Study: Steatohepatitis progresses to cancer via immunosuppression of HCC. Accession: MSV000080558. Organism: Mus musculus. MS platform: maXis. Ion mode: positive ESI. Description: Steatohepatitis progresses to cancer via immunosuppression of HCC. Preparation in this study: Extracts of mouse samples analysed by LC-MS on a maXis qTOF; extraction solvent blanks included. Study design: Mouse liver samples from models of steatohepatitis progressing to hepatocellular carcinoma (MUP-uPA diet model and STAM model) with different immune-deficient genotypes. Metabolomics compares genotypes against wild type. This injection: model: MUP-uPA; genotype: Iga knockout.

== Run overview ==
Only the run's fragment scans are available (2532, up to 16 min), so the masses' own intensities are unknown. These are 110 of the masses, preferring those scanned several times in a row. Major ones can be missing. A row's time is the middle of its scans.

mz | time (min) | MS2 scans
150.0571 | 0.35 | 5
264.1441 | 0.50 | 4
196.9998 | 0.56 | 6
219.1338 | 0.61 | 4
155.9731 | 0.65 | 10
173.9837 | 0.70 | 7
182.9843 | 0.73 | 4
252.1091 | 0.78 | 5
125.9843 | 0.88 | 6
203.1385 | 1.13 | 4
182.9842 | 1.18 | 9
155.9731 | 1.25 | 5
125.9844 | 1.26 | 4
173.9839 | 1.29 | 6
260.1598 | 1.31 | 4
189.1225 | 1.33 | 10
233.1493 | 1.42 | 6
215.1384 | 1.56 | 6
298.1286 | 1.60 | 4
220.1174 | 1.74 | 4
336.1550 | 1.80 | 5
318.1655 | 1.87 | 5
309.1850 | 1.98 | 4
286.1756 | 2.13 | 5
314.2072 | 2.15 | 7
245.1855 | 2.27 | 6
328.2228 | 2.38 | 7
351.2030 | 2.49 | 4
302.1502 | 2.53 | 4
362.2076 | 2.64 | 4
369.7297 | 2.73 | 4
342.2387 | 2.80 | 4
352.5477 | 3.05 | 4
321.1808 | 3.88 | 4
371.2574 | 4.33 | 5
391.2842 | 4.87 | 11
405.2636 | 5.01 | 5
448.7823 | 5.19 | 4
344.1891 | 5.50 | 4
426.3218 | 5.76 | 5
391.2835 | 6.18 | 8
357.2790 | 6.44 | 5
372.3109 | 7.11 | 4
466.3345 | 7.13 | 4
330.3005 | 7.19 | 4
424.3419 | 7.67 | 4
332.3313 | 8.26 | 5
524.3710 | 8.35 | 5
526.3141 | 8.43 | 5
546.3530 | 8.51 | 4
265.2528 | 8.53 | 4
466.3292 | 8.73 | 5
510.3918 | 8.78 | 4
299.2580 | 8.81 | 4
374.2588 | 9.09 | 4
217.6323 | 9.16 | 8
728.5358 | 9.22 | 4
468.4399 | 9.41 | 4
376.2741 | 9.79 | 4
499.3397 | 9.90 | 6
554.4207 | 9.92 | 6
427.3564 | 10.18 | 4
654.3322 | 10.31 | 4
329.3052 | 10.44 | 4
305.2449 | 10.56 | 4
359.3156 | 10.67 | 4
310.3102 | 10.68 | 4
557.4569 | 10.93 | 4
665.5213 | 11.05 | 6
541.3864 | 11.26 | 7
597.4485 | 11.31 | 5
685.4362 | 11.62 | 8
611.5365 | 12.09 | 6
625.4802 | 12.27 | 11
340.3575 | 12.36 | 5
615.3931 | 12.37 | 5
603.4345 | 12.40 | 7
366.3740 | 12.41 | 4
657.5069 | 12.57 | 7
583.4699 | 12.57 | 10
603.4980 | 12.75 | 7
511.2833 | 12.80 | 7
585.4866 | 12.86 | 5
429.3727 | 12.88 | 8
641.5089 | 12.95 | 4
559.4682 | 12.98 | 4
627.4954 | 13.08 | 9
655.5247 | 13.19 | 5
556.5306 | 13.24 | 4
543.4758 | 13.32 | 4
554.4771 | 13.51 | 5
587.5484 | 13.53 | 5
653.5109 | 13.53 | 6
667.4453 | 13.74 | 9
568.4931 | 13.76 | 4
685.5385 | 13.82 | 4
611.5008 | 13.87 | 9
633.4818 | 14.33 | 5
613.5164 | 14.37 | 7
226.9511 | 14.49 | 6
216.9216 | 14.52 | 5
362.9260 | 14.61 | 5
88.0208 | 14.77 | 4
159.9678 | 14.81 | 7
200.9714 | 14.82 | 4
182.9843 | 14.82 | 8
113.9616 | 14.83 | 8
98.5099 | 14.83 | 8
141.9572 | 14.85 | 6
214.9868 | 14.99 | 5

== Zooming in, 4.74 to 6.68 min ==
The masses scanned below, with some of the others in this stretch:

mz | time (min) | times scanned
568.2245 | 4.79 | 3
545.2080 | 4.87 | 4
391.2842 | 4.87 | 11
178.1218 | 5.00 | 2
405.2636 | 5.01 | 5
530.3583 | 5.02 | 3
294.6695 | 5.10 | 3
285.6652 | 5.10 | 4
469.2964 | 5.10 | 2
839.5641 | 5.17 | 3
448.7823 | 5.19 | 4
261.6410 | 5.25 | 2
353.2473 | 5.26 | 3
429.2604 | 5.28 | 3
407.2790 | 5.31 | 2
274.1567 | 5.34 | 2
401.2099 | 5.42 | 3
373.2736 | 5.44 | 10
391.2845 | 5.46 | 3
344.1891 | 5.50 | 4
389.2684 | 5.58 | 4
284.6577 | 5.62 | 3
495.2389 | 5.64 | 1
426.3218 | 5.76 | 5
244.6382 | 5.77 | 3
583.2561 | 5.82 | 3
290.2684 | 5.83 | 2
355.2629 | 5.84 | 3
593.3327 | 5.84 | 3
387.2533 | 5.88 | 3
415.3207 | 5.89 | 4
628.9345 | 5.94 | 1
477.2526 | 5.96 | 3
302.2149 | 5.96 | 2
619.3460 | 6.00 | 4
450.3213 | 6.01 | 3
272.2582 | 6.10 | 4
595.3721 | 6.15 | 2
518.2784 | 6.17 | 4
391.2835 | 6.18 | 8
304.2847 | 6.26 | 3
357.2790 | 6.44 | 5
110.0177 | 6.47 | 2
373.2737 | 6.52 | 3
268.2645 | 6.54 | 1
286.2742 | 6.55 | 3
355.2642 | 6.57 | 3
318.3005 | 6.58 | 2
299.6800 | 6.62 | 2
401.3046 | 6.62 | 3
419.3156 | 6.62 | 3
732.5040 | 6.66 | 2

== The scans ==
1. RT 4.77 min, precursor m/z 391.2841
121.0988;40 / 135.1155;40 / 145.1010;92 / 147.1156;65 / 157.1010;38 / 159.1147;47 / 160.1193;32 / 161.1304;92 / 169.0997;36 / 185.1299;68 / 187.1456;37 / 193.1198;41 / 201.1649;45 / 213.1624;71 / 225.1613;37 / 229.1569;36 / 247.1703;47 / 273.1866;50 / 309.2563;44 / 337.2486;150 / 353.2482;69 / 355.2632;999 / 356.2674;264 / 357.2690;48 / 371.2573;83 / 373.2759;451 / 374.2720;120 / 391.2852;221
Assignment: Composition C24H39O4+; not identified further. (p = 1.00). Class: Steroids and steroid derivatives.
Peak assignments: 391.2852 precursor | 373.2759 C24H37O3+ | 355.2632 C24H35O2+ | 309.2563 C23H33+ | 247.1703 C16H23O2+ | 213.1624 C16H21+ | 201.1649 C15H21+ | 147.1156 C11H15+ | 145.1010 C11H13+

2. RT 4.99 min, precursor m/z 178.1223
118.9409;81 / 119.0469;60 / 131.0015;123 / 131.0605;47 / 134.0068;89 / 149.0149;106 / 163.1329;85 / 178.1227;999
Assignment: Composition C11H16NO+; not identified further. This scan alone may not settle the call.

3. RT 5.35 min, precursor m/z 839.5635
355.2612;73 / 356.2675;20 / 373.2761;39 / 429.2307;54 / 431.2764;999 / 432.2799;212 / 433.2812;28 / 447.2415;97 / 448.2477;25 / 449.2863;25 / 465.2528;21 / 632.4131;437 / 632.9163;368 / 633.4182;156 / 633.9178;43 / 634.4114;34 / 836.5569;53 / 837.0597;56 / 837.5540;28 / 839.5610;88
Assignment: Composition C48H80NaO10+; not identified further. This scan alone may not settle the call.

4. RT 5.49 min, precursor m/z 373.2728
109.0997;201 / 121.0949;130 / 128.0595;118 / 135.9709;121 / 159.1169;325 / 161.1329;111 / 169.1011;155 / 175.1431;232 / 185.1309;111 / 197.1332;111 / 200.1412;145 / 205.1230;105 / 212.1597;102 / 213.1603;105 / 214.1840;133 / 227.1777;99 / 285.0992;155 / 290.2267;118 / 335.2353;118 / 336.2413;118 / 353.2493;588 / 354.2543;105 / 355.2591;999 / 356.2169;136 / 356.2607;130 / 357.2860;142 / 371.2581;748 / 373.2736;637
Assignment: Composition C24H37O3+; not identified further.

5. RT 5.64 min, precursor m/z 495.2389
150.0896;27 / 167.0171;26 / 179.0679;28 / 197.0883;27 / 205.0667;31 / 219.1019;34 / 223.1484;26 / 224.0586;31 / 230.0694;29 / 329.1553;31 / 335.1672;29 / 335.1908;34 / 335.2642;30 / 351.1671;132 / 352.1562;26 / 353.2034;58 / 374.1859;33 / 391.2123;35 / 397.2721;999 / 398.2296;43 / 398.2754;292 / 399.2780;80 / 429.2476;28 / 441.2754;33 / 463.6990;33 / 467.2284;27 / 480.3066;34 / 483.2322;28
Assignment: Likely formula C24H40O7S ([M+Na]+, ion C24H40NaO7S+). (p = 0.80).
Peak assignments: 397.2721 C24H38NaO3+

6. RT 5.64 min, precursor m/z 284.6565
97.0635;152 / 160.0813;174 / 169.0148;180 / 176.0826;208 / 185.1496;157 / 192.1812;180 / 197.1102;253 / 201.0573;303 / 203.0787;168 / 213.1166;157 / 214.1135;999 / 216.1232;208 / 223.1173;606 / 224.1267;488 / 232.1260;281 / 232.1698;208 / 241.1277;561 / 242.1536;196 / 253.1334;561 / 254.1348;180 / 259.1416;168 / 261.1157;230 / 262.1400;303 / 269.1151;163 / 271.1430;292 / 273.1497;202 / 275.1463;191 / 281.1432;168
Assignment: Unassigned.

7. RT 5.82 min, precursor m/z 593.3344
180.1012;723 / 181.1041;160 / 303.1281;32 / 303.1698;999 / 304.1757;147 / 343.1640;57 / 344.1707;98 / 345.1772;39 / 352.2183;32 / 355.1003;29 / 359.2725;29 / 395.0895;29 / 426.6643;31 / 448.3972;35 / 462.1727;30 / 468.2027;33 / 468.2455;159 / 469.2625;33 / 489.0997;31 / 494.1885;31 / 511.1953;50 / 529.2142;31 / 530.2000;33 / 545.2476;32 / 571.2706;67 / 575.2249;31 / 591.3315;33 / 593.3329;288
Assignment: Likely formula C33H44N4O6 ([M+H]+, ion C33H45N4O6+). (p = 0.94). Class: Tetrapyrroles and derivatives.
Peak assignments: 593.3329 precursor | 468.2455 C26H34N3O5+ | 343.1640 C19H23N2O4+ | 303.1698 C17H23N2O3+ | 180.1012 C10H14NO2+
Ranked candidates for C33H44N4O6 [M+H]+: Urobilinogen, CCC1=C(C)C(Cc2[nH]c(Cc3[nH]c(CC4NC(=O)C(C)=C4CC)c(C)c3CCC(=O)O)c(CCC(=O)O)c2C)NC1=O 0.47 | CCC1=C(C)C(Cc2[nH]c(Cc3[nH]c(CC4NC(=O)C(CC)=C4C)c(C)c3CCC(=O)O)c(CCC(=O)O)c2C)NC1=O 0.14 | other 0.39

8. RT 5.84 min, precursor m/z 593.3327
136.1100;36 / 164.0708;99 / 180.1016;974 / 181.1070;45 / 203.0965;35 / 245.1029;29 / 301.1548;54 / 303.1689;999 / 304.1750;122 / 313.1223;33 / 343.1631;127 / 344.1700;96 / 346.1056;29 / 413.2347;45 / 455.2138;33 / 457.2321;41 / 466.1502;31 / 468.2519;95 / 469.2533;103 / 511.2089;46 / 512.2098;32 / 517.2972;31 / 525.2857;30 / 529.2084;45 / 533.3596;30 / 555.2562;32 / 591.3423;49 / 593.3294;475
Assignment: Likely formula C33H44N4O6 ([M+H]+, ion C33H45N4O6+). (p = 0.95). Class: Tetrapyrroles and derivatives.
Peak assignments: 593.3294 precursor | 469.2533 C26H35N3O5+• | 457.2321 C25H33N2O6+ | 303.1689 C17H23N2O3+ | 301.1548 C17H21N2O3+ | 180.1016 C10H14NO2+ | 164.0708 C9H10NO2+
Ranked candidates for C33H44N4O6 [M+H]+: Urobilinogen, CCC1=C(C)C(Cc2[nH]c(Cc3[nH]c(CC4NC(=O)C(C)=C4CC)c(C)c3CCC(=O)O)c(CCC(=O)O)c2C)NC1=O 0.47 | CCC1=C(C)C(Cc2[nH]c(Cc3[nH]c(CC4NC(=O)C(CC)=C4C)c(C)c3CCC(=O)O)c(CCC(=O)O)c2C)NC1=O 0.14 | other 0.39

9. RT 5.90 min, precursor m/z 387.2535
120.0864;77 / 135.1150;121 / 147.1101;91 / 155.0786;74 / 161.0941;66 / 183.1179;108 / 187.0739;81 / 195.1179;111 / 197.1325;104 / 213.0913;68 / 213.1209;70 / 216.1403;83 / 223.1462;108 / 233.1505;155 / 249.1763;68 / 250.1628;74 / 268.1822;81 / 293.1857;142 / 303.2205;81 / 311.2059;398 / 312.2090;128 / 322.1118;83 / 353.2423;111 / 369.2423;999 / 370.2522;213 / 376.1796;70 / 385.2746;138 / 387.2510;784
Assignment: Composition C24H35O4+; not identified further. (p = 0.94).
Peak assignments: 387.2510 precursor | 370.2522 C24H34O3+• | 369.2423 C24H33O3+ | 213.0913 C14H13O2+ | 197.1325 C15H17+ | 195.1179 C15H15+ | 187.0739 C12H11O2+ | 183.1179 C14H15+

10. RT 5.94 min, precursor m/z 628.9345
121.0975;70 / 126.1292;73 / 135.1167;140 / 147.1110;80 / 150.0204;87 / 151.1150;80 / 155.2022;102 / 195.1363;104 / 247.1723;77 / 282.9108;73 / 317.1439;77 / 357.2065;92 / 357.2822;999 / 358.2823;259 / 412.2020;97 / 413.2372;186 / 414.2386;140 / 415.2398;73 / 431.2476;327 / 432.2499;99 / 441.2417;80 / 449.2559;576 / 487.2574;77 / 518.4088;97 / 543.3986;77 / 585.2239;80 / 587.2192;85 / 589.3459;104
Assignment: Fragments with one fitting formula: 135.1167 C10H15+.

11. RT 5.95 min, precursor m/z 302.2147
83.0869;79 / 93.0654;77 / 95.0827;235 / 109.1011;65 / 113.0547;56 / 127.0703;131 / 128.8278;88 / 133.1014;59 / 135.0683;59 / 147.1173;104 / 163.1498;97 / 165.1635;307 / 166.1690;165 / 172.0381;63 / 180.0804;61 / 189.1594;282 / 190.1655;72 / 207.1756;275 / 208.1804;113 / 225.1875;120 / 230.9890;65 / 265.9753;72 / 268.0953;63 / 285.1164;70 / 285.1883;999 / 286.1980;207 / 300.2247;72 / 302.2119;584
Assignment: Precursor loses NH3 to 285.1883. Fragments with one fitting formula: 165.1635 C12H21+, 109.1011 C8H13+.

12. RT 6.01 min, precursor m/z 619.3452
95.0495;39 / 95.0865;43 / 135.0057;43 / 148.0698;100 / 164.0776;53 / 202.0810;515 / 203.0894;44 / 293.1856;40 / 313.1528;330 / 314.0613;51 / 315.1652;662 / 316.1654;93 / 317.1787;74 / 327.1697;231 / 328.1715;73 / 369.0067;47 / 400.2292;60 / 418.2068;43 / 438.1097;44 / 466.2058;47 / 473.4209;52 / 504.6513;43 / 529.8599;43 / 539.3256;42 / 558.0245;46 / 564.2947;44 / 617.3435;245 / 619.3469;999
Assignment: Likely Stercobilinogen, CCC1C(=O)NC(Cc2[nH]c(Cc3[nH]c(CC4NC(=O)C(C)C4CC)c(C)c3CCC(=O)O)c(CCC(=O)O)c2C)C1C (C33H48N4O6, [M+Na]+). This scan alone may not settle the call. (p = 0.72).
Peak assignments: 317.1787 C11H26N4NaO5+ | 135.0057 C5H4NaO3+ | 95.0865 C7H11+ | 95.0495 C6H7O+
Ranked candidates for C33H48N4O6 [M+Na]+: Stercobilinogen, CCC1C(=O)NC(Cc2[nH]c(Cc3[nH]c(CC4NC(=O)C(C)C4CC)c(C)c3CCC(=O)O)c(CCC(=O)O)c2C)C1C 0.72 | other 0.28

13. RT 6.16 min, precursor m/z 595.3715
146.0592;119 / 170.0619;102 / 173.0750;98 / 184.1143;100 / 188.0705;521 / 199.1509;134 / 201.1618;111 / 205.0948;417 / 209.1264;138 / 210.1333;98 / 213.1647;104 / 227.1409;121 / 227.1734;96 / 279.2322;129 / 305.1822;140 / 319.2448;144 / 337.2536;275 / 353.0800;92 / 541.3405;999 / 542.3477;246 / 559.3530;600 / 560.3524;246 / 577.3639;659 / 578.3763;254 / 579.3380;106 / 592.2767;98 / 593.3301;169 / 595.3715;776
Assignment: [M+H]+ of C35H50N2O6; best candidate, uncertain: Trp-CA, CC(CCC(=O)NC(Cc1c[nH]c2ccccc12)C(=O)O)C1CCC2C3C(O)CC4CC(O)CCC4(C)C3CC(O)C12C. (p = 0.66). Class: Steroids and steroid derivatives.
Peak assignments: 595.3715 precursor | 577.3639 C35H49N2O5+ | 559.3530 C35H47N2O4+ | 542.3477 C32H48NO6+ | 541.3405 C35H45N2O3+ | 337.2536 C24H33O+ | 279.2322 C18H31O2+ | 213.1647 C16H21+ | 210.1333 C8H20NO5+ | 188.0705 C11H10NO2+ | 146.0592 C9H8NO+
Ranked candidates for C35H50N2O6 [M+H]+: Trp-CA, CC(CCC(=O)NC(Cc1c[nH]c2ccccc12)C(=O)O)C1CCC2C3C(O)CC4CC(O)CCC4(C)C3CC(O)C12C 0.66 | CC(CCC(=O)n1cc(CC(N)C(=O)O)c2ccccc21)C1CCC2C3C(O)CC4CC(O)CCC4(C)C3CC(O)C12C 0.04 | other 0.30

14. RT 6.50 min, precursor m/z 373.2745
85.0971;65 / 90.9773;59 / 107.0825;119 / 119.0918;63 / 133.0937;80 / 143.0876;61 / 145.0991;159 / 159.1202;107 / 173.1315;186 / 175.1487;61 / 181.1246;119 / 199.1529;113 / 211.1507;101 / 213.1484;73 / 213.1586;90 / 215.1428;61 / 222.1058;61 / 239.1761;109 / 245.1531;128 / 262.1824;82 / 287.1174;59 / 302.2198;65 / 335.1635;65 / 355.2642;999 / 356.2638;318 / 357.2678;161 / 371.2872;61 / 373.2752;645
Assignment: Composition C24H37O3+; not identified further. (p = 0.98). Class: Steroids and steroid derivatives.
Peak assignments: 373.2752 precursor | 355.2642 C24H35O2+ | 245.1531 C16H21O2+ | 215.1428 C15H19O+ | 213.1484 C12H21O3+ | 175.1487 C13H19+ | 173.1315 C13H17+

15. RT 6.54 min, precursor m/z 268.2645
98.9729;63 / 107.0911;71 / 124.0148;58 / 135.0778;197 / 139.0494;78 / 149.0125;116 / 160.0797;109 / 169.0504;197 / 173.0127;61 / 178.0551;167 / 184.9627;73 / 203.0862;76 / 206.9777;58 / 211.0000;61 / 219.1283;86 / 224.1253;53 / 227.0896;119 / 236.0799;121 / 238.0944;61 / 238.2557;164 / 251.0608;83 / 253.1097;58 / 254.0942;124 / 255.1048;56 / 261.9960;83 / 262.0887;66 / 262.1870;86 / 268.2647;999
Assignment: Ion formula probably C17H34NO+. This scan alone may not settle the call.

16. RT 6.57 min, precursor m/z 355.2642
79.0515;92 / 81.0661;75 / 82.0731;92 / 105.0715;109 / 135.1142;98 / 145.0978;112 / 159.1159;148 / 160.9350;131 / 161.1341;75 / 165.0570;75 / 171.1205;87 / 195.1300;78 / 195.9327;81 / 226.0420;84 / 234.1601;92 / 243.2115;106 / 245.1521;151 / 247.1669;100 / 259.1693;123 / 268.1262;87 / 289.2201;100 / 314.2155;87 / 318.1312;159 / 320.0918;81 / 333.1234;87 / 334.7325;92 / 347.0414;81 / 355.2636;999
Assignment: Composition C24H35O2+; not identified further. This scan alone may not settle the call.

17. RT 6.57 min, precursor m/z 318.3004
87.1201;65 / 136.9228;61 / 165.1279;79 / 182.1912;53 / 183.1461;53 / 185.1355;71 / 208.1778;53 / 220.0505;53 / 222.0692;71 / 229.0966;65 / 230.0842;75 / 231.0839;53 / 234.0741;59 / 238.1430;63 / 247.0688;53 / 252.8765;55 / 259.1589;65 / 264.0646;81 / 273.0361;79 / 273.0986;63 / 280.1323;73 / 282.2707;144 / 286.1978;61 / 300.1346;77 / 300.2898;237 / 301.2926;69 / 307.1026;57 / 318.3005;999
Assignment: Ion formula probably C18H40NO3+.

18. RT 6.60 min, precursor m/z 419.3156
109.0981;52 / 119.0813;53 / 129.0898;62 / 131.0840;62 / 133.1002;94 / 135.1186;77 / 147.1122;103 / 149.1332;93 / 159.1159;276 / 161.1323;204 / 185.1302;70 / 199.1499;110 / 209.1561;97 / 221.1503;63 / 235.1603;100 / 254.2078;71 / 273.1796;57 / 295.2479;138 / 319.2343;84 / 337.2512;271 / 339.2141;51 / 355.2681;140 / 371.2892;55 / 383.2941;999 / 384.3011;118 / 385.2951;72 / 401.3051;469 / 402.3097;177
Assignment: Likely formula C26H42O4 ([M+H]+, ion C26H43O4+). (p = 0.87). Class: Steroids and steroid derivatives.
Peak assignments: 401.3051 C26H41O3+ | 384.3011 C26H40O2+• | 383.2941 C26H39O2+ | 337.2512 C24H33O+ | 161.1323 C12H17+ | 159.1159 C12H15+ | 149.1332 C11H17+ | 133.1002 C10H13+ | 129.0898 C7H13O2+

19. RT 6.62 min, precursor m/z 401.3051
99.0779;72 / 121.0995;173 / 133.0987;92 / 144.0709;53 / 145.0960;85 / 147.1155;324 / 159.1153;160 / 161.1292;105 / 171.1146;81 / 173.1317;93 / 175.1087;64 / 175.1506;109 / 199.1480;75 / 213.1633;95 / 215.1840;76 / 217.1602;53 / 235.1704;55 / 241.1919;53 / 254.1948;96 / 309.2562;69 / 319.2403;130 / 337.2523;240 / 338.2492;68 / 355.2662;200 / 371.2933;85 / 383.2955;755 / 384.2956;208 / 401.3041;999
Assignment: Comes out with scan 18, and the two masses fit one molecule, C26H42O4, as [M+H]+ there and [M+H-H2O]+ here. So this ion is probably C26H41O3+.

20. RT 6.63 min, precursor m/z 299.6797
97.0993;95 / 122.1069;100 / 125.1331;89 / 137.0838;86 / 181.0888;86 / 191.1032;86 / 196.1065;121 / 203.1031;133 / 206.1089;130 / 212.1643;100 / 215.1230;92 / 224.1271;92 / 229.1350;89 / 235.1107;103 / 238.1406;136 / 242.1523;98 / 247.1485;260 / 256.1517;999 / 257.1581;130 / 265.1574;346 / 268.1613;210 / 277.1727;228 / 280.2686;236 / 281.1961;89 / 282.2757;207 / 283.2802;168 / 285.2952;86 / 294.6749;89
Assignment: No confident match or formula.

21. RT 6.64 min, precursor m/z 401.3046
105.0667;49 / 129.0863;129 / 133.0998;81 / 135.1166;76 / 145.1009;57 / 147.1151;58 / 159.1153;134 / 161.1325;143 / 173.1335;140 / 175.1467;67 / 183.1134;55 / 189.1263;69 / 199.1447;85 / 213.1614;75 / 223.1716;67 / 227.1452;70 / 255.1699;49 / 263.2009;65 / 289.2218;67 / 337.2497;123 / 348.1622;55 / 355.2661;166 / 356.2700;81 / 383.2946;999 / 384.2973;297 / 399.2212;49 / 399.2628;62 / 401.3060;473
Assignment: Elutes with scan 18, and together they fit one molecule, C26H42O4, as [M+H]+ there and [M+H-H2O]+ here. That would make the ion C26H41O3+.
Peak assignments: 401.3060 precursor | 383.2946 C26H39O2+ | 263.2009 C17H27O2+ | 189.1263 C13H17O+ | 175.1467 C13H19+ | 173.1335 C13H17+ | 161.1325 C12H17+ | 145.1009 C11H13+ | 135.1166 C10H15+

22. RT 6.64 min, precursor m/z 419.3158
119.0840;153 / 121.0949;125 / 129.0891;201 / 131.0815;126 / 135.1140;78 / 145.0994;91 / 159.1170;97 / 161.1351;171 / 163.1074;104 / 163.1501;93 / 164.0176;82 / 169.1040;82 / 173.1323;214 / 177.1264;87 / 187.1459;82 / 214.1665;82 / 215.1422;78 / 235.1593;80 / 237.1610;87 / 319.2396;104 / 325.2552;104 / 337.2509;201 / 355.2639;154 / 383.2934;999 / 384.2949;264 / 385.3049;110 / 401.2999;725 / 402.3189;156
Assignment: Composition C26H43O4+; not identified further.

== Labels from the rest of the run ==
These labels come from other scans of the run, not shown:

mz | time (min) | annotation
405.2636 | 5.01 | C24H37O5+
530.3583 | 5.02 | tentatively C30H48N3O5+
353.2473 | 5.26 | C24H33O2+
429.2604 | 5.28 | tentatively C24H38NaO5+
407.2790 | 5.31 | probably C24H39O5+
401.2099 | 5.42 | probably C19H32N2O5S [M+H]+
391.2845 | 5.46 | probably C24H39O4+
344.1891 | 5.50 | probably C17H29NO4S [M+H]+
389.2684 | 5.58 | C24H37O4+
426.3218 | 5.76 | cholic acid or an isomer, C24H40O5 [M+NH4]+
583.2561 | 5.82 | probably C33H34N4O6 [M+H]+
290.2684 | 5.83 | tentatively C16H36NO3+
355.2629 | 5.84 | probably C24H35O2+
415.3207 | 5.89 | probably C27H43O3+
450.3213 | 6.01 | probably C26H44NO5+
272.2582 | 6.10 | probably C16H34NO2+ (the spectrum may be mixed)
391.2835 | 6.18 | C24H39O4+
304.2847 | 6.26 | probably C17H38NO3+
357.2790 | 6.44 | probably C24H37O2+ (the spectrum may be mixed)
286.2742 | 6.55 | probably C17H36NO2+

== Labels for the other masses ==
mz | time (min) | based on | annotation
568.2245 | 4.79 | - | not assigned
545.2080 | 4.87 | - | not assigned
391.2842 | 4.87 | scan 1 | C24H39O4+
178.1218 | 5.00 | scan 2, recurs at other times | probably C11H16NO+ (perhaps background, or a peak's tail)
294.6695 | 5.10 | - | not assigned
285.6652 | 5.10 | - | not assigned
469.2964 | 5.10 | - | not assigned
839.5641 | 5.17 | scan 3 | probably C48H80NaO10+
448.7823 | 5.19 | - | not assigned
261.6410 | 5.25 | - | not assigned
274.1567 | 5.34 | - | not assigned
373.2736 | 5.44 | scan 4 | probably C24H37O3+
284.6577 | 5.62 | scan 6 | not assigned
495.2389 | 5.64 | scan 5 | probably C24H40O7S [M+Na]+
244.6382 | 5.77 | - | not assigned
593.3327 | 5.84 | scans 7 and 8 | probably C33H44N4O6 [M+H]+
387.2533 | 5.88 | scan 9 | C24H35O4+
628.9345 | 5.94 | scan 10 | not assigned
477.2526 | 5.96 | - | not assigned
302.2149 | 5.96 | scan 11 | not assigned
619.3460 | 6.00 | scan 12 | likely Stercobilinogen, C33H48N4O6 [M+Na]+
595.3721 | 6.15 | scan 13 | tentatively Trp-CA, C35H50N2O6 [M+H]+
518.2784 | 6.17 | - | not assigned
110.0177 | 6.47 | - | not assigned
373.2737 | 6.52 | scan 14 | C24H37O3+
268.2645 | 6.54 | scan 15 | tentatively C17H34NO+
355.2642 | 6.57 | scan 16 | probably C24H35O2+
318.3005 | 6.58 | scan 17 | tentatively C18H40NO3+
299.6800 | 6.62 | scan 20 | not assigned
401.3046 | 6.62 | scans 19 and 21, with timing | probably [M+H-H2O]+ of the molecule that gives 419.3156 (C26H42O4)
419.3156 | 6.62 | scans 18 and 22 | probably C26H42O4 [M+H]+
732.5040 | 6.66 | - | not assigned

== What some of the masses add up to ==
- At 6.62 min, 2 masses probably come from one molecule, C26H42O4: 419.3156 [M+H]+ and 401.3046 [M+H-H2O]+.